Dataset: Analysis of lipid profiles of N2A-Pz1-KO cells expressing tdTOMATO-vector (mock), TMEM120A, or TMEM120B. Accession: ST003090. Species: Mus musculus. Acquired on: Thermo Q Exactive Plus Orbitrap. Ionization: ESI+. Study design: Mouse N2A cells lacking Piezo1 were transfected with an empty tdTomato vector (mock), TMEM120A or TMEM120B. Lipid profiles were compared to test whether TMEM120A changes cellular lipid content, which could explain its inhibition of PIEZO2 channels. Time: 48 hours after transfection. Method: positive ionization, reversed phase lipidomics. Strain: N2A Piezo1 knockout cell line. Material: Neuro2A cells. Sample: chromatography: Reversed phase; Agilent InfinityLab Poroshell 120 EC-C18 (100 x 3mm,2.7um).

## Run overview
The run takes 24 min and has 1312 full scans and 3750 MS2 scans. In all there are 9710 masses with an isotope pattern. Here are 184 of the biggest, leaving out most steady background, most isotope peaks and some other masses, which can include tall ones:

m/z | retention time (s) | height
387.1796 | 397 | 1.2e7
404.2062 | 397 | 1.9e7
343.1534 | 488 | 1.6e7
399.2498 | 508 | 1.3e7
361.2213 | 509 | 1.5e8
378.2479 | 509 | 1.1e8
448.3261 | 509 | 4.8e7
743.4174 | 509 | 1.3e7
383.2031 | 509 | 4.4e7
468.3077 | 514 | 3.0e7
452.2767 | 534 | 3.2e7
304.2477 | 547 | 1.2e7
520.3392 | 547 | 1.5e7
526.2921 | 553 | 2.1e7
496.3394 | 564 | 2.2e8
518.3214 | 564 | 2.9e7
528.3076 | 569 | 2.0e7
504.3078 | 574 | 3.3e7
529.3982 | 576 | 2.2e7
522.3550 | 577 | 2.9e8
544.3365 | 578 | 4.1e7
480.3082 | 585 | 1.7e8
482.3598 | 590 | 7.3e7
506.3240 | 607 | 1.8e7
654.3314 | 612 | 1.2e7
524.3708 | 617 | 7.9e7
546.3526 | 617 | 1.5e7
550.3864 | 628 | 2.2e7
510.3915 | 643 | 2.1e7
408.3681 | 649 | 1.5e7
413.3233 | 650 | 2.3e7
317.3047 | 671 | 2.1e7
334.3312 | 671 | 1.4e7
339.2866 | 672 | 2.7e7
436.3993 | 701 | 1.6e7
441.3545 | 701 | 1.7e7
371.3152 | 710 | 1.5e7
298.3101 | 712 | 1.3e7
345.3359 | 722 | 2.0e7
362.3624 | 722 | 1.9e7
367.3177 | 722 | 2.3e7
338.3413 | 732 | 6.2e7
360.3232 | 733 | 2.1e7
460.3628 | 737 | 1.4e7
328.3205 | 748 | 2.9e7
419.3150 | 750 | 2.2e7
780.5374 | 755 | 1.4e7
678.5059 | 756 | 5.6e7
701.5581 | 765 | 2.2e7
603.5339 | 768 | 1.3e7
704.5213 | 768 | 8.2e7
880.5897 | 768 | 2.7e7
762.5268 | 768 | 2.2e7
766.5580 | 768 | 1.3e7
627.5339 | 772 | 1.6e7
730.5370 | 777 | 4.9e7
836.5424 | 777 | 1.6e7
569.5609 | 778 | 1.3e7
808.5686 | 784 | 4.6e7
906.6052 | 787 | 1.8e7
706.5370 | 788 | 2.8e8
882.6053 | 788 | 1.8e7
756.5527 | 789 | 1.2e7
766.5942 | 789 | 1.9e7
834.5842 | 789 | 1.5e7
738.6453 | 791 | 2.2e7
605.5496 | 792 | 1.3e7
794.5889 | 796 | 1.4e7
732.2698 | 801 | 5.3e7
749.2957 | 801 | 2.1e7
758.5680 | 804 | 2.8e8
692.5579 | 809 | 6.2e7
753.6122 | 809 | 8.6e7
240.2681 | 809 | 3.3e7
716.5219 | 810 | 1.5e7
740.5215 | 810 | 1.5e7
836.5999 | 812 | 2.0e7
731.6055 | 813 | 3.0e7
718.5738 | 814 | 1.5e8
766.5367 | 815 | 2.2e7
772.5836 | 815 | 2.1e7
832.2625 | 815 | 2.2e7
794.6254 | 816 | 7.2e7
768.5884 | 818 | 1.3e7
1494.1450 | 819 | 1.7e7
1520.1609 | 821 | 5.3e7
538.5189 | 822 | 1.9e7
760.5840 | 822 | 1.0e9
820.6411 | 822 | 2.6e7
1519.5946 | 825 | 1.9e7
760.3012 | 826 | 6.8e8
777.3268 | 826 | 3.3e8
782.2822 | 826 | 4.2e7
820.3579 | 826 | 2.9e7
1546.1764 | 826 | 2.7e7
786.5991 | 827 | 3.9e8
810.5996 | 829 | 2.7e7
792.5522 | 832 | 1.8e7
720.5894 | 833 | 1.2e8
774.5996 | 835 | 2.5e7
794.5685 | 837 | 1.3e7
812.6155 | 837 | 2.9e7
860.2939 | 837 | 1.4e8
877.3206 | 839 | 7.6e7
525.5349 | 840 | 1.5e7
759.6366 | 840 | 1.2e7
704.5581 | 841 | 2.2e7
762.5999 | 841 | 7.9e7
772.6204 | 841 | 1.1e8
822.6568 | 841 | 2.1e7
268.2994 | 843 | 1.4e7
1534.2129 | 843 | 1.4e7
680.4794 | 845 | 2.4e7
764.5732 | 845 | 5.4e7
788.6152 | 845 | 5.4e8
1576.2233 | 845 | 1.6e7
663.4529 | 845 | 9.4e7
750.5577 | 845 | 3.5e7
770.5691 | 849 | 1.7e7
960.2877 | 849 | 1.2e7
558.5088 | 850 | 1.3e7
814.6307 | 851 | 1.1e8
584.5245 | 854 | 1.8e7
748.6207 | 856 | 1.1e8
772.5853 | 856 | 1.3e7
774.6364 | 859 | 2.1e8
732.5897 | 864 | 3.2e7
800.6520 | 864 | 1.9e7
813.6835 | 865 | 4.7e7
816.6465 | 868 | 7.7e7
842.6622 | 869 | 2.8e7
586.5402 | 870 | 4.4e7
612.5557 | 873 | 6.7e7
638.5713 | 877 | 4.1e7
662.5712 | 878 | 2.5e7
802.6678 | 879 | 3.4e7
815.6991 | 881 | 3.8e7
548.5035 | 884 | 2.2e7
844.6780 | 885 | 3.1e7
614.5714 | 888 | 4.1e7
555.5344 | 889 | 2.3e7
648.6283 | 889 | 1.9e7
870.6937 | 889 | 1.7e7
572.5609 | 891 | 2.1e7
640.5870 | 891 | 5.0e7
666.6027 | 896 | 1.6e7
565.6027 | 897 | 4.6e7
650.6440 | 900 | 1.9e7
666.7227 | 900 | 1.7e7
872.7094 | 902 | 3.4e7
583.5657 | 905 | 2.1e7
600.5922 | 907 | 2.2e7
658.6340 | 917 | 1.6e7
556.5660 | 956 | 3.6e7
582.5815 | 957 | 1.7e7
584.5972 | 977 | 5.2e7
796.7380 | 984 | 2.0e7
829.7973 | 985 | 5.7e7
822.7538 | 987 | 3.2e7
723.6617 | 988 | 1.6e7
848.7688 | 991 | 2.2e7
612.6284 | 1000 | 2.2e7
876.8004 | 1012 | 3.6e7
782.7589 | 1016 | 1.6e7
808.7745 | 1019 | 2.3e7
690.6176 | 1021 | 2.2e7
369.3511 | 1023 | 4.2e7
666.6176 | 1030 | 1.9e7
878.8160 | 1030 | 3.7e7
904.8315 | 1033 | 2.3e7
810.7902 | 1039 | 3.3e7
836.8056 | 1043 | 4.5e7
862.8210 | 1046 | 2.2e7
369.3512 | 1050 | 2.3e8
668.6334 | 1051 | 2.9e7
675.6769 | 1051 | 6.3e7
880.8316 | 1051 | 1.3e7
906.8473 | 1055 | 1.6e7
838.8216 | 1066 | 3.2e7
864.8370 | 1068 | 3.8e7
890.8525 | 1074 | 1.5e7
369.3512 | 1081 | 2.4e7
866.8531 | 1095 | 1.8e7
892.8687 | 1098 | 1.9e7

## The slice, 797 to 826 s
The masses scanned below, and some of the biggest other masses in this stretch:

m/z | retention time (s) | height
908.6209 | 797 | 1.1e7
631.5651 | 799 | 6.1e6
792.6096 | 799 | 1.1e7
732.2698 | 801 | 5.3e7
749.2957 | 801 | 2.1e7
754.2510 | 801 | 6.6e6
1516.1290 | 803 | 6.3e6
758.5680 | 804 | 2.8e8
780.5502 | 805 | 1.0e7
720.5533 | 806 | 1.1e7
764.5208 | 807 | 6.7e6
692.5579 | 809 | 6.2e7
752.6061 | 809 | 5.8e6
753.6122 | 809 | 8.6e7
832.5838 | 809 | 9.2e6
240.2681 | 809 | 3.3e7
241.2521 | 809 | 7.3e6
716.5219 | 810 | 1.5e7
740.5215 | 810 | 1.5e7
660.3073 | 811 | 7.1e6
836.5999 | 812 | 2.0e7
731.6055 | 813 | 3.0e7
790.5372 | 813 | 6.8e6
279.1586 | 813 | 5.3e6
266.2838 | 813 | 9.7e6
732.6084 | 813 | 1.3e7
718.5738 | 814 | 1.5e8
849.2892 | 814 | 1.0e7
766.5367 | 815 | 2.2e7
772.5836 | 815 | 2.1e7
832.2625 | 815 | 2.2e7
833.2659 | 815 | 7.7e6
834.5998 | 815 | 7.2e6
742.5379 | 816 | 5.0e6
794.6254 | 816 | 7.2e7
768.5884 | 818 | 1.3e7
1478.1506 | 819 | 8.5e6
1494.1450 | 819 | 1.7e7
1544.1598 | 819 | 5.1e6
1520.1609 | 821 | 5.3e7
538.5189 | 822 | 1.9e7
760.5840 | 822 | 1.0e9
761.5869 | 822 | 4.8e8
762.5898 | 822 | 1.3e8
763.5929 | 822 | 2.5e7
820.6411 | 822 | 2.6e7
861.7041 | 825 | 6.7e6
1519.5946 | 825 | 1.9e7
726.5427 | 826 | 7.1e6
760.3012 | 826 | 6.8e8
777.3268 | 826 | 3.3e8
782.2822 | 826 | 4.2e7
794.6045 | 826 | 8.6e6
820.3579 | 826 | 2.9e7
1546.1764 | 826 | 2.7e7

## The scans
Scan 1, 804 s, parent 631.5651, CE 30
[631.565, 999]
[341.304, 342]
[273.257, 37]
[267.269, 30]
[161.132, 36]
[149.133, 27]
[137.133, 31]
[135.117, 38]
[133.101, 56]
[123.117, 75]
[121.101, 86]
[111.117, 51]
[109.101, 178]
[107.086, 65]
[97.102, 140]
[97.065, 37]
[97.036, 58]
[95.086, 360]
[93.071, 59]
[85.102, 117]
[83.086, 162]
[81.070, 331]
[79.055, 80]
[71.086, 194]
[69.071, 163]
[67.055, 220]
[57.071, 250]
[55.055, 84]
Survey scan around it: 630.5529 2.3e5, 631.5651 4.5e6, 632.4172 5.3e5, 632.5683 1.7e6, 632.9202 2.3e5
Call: Best ion formula, uncertain: C41H75O4+.
Fragment ions: 631.565 C41H75O4+ precursor | 273.257 C20H33+ | 267.269 C18H35O+ | 161.132 C12H17+ | 149.133 C11H17+ | 137.133 C10H17+ | 135.117 C10H15+ | 133.101 C10H13+ | 123.117 C9H15+ | 121.101 C9H13+ | 111.117 C8H15+ | 109.101 C8H13+ | 107.086 C8H11+ | 97.102 C7H13+ | 97.065 C6H9O+ | 95.086 C7H11+ | 93.071 C7H9+ | 85.102 C6H13+ | 83.086 C6H11+ | 81.070 C6H9+ | 79.055 C6H7+ | 71.086 C5H11+ | 69.071 C5H9+ | 67.055 C5H7+ | 57.071 C4H9+ | 55.055 C4H7+

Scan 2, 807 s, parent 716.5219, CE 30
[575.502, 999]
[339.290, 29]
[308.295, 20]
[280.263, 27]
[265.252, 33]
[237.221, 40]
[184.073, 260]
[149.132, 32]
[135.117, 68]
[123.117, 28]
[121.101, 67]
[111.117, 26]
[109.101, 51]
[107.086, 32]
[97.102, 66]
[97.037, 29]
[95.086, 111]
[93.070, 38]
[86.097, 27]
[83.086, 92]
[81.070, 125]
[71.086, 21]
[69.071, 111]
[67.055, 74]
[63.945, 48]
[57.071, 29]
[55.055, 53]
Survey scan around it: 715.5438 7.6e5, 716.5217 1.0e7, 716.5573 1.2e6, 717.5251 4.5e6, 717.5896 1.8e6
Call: Ion formula C39H75NO8P+; adduct and structure open.

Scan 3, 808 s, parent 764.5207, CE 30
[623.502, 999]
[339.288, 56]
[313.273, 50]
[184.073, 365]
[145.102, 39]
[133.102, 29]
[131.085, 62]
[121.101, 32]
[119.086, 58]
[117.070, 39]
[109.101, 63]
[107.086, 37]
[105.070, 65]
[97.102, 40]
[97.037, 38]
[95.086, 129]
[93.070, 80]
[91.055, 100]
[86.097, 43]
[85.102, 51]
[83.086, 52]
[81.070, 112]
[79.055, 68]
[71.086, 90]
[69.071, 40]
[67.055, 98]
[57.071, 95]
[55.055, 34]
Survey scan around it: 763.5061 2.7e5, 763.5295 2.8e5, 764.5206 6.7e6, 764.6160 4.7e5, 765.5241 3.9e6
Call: Ion formula C43H75NO8P+; adduct and structure open.

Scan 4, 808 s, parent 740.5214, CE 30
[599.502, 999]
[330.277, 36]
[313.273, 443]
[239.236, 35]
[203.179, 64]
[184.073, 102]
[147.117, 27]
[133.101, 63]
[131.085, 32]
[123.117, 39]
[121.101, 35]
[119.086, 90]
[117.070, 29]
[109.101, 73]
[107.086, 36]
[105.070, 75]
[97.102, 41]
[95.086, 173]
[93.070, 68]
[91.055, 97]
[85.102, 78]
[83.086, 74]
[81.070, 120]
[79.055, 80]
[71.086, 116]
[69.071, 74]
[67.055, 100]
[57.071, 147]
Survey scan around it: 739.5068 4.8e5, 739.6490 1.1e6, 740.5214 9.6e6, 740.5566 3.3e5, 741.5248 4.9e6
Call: Ion formula C41H75NO8P+; adduct and structure open.

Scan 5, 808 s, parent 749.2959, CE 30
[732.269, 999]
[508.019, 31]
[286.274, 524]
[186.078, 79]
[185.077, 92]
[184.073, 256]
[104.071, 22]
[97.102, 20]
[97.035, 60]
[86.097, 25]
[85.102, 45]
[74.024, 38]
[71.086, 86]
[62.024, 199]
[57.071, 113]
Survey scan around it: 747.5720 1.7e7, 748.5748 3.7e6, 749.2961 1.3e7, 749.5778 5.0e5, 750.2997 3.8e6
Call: Unknown.

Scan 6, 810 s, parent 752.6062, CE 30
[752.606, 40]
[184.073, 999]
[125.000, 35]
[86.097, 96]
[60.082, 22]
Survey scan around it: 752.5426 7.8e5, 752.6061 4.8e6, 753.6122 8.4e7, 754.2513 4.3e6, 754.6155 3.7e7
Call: Fragments with one fitting formula: 86.097 C5H12N+.

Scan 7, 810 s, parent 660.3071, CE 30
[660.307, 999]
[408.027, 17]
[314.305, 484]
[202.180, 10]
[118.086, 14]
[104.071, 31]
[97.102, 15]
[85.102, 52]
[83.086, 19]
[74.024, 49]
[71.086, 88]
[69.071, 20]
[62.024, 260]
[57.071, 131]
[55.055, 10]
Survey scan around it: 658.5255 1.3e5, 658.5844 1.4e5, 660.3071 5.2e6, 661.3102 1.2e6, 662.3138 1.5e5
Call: Fragments with one fitting formula: 104.071 C4H10NO2+, 85.102 C6H13+, 71.086 C5H11+.

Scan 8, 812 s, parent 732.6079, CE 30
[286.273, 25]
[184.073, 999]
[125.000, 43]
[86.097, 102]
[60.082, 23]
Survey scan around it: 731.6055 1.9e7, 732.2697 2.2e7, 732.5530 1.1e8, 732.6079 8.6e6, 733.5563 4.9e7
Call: Ion formula C41H84N2O6P+; adduct and structure open. What was isolated is the M+1 isotope of that ion. Estimated probability 0.98. The spectrum may be mixed.

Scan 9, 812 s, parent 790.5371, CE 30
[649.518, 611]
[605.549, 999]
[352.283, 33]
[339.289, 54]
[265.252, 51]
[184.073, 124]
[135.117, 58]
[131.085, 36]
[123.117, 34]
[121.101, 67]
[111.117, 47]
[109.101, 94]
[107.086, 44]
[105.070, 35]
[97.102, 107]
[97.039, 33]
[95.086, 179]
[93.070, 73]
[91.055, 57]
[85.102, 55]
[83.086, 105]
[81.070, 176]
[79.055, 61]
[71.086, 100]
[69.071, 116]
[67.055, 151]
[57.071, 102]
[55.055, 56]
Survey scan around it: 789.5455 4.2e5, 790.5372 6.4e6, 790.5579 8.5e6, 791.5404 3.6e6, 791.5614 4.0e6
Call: Best ion formula, uncertain: C45H77NO8P+. The call may need more than this one scan. The spectrum may be mixed.

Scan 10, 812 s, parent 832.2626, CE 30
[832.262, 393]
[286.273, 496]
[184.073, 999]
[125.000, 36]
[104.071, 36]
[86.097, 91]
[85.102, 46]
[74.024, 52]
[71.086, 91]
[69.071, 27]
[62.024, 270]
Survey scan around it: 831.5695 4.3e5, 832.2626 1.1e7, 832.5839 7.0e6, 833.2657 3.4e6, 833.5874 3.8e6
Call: Fragments with one fitting formula: 86.097 C5H12N+, 74.024 C2H4NO2+, 71.086 C5H11+.

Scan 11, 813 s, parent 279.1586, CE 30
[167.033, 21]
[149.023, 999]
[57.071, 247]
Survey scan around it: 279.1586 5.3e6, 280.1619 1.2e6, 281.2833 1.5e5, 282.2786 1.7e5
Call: Likely formula C16H22O4 ([M+H]+, ion C16H23O4+). Estimated probability 1.00.
Fragment ions: 149.023 C8H5O3+ loss of C8H18O | 57.071 C4H9+

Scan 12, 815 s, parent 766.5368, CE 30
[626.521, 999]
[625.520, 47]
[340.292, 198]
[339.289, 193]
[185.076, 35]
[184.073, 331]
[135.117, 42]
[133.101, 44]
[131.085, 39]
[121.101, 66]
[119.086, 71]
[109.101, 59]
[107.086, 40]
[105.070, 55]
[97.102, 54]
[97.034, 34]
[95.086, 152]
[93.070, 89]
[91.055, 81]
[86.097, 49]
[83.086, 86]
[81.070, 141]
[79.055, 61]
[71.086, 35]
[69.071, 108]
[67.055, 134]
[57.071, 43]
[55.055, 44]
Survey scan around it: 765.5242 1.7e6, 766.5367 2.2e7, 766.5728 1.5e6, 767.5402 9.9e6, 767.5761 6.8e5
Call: Lipid PE 38:5 (C43H76NO8P, [M+H]+); chains and positions are not fixed. Estimated probability 0.95.
Fragment ions: 625.520 C41H69O4+ loss of C2H8NO4P | 184.073 C5H15NO4P+ | 135.117 C10H15+ | 133.101 C10H13+ | 121.101 C9H13+ | 119.086 C9H11+ | 109.101 C8H13+ | 107.086 C8H11+ | 105.070 C8H9+ | 97.102 C7H13+ | 95.086 C7H11+ | 93.070 C7H9+ | 91.055 C7H7+ | 86.097 C5H12N+ | 83.086 C6H11+ | 81.070 C6H9+ | 79.055 C6H7+ | 69.071 C5H9+ | 67.055 C5H7+ | 57.071 C4H9+ | 55.055 C4H7+

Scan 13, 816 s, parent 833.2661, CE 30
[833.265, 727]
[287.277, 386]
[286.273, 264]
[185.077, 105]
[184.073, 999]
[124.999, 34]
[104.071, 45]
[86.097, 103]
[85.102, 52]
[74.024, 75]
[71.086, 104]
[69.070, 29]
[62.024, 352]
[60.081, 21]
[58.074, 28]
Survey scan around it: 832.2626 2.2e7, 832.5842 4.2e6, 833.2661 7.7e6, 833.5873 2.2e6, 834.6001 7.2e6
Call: Fragments with one fitting formula: 86.097 C5H12N+, 85.102 C6H13+, 74.024 C2H4NO2+, 71.086 C5H11+.

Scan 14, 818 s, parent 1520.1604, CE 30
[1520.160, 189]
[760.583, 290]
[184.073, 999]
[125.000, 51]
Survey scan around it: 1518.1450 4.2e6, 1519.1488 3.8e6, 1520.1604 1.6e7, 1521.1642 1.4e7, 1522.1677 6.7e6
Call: Probably PC 34:1, C42H82NO8P, as [2M+H]+. Another ion of the same compound would help confirm this. Estimated probability 0.87.
Fragment ions: 1520.160 C84H165N2O16P2+ precursor | 184.073 C5H15NO4P+ | 125.000 C2H6O4P+

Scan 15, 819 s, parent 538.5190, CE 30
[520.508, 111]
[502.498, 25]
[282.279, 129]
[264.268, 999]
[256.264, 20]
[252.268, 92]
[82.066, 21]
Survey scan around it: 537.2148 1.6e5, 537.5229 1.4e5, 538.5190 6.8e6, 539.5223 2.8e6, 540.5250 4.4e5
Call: ceramide; Cer 18:1;O2/16:0; C34H67NO3; [M+H]+.

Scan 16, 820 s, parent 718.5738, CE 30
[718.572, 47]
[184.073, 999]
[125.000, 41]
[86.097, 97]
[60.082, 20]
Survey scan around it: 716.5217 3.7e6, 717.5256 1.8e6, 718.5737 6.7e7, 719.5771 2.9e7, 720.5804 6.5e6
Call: ether phosphatidylcholine; PC O-32:1; C40H80NO7P; [M+H]+.
Fragment ions: 718.572 C40H81NO7P+ precursor | 184.073 C5H15NO4P+ | 125.000 C2H6O4P+ | 86.097 C5H12N+

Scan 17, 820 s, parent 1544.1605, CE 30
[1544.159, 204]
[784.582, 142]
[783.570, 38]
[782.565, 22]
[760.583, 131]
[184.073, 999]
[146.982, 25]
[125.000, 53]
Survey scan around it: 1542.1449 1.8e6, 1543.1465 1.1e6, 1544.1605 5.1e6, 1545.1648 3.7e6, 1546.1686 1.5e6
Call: Best ion formula, uncertain: C86H165N2O16P2+.
Fragment ions: 1544.159 C86H165N2O16P2+ precursor | 184.073 C5H15NO4P+ | 125.000 C2H6O4P+

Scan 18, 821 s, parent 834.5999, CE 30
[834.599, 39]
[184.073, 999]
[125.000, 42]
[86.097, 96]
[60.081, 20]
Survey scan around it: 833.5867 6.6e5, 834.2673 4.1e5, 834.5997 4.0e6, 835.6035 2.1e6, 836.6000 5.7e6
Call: Lipid PC 40:6 (C48H84NO8P, [M+H]+); chains and positions are not fixed. Estimated probability 0.98.
Fragment ions: 834.599 C48H85NO8P+ precursor | 184.073 C5H15NO4P+ | 125.000 C2H6O4P+ | 86.097 C5H12N+

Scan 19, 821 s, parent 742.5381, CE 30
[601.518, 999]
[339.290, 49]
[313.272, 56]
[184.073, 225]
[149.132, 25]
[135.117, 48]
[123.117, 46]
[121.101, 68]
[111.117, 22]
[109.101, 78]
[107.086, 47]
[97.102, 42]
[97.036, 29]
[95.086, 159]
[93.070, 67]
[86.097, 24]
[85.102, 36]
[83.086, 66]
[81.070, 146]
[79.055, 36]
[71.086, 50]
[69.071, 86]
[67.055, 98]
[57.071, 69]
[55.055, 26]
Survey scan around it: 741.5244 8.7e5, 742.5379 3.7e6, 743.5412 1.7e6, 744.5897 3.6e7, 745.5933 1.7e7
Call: Ion formula C41H77NO8P+; adduct and structure open.

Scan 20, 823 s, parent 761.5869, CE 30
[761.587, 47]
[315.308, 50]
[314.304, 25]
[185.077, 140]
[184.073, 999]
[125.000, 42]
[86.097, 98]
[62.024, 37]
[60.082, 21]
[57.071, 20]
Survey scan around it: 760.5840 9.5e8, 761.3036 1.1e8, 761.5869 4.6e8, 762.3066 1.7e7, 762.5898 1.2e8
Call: Probably PC 34:1, C42H82NO8P, as [M+H]+. What was isolated is the M+1 isotope of that ion. Estimated probability 0.87.

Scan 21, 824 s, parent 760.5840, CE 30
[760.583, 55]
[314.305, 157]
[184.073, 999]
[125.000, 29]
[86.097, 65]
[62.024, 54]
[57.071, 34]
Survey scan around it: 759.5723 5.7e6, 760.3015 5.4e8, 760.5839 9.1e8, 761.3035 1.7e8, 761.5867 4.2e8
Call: Appears at about the same time as scan 14, and together they fit one molecule, C42H82NO8P, as [2M+H]+ there and [M+H]+ here. Level 3: PC 34:1 | C42H82NO8P | [M+H]+.
Fragment ions: 760.583 C42H83NO8P+ precursor | 184.073 C5H15NO4P+ | 86.097 C5H12N+ | 62.024 CH4NO2+

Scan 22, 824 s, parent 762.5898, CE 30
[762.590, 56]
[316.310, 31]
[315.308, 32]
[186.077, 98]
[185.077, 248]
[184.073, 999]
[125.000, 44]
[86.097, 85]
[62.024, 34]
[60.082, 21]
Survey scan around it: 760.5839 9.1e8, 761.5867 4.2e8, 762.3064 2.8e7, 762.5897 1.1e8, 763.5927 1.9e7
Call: Probably PC 34:1, C42H82NO8P, as [M+H]+. What was isolated is the M+2 isotope of that ion. Estimated probability 0.82.

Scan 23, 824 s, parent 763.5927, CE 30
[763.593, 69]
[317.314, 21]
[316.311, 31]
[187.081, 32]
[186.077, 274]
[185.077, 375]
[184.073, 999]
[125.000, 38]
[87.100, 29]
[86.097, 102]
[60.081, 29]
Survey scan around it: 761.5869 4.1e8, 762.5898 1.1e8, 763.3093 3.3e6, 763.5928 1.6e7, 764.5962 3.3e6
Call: Best ion formula, uncertain: C41H84N2O8P+. Estimated probability 0.68.
Fragment ions: 763.593 C41H84N2O8P+ precursor | 184.073 C5H15NO4P+ | 86.097 C5H12N+

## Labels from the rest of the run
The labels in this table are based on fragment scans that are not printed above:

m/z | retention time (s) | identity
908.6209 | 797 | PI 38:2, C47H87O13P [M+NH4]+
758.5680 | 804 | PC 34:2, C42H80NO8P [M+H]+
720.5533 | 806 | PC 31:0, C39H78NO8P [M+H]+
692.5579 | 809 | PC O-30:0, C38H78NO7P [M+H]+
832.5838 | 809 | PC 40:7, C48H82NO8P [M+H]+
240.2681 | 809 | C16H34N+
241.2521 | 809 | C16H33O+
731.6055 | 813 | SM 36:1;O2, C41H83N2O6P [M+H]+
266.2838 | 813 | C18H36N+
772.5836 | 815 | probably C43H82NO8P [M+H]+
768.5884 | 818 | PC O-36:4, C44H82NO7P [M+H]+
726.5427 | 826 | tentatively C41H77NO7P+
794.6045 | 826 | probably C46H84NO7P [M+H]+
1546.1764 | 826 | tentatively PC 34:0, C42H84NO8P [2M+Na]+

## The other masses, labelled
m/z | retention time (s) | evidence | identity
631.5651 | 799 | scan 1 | tentatively C41H75O4+
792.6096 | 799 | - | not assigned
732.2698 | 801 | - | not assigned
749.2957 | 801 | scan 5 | not assigned
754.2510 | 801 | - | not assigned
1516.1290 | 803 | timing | probably [2M+H]+ of the molecule that gives 758.5680 (PC 34:2)
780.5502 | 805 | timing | probably [M+Na]+ of the molecule that gives 758.5680 (PC 34:2)
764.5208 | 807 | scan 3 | probably C43H75NO8P+
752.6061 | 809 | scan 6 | not assigned
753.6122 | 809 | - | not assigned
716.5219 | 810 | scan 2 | probably C39H75NO8P+
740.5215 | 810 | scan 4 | probably C41H75NO8P+
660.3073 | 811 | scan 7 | not assigned
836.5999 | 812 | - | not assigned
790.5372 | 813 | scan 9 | tentatively C45H77NO8P+ (the spectrum may be mixed)
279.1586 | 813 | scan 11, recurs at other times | probably C16H22O4 [M+H]+ (perhaps background, or a peak's tail)
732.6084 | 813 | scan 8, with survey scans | probably an isotope peak of 731.6055
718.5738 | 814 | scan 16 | PC O-32:1, C40H80NO7P [M+H]+
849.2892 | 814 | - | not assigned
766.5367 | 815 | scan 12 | PE 38:5, C43H76NO8P [M+H]+
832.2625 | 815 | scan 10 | not assigned
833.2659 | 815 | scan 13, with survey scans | probably an isotope peak of 832.2625
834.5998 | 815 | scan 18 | PC 40:6, C48H84NO8P [M+H]+
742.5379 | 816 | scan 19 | probably C41H77NO8P+
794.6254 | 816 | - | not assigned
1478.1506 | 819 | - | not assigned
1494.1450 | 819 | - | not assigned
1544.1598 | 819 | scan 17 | tentatively C86H165N2O16P2+
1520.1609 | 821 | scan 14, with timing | probably [2M+H]+ of the molecule that gives 760.5840 (PC 34:1)
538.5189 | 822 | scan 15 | Cer 18:1;O2/16:0, C34H67NO3 [M+H]+
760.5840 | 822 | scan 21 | PC 34:1, C42H82NO8P [M+H]+
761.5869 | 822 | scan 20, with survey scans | probably an isotope peak of 760.5840
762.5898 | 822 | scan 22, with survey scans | probably an isotope peak of 760.5840
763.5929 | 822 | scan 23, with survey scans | probably an isotope peak of 760.5840, and not the ion that its scan alone suggests
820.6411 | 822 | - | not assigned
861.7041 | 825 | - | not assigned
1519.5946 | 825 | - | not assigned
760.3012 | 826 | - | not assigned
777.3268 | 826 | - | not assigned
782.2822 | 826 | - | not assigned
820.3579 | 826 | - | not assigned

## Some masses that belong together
- At 804 s, 3 masses probably come from one molecule, PC 34:2 (C42H80NO8P): 758.5680 [M+H]+, 780.5502 [M+Na]+ and 1516.1290 [2M+H]+.
- At 822 s, 2 masses probably come from one molecule, PC 34:1 (C42H82NO8P): 760.5840 [M+H]+ and 1520.1609 [2M+H]+.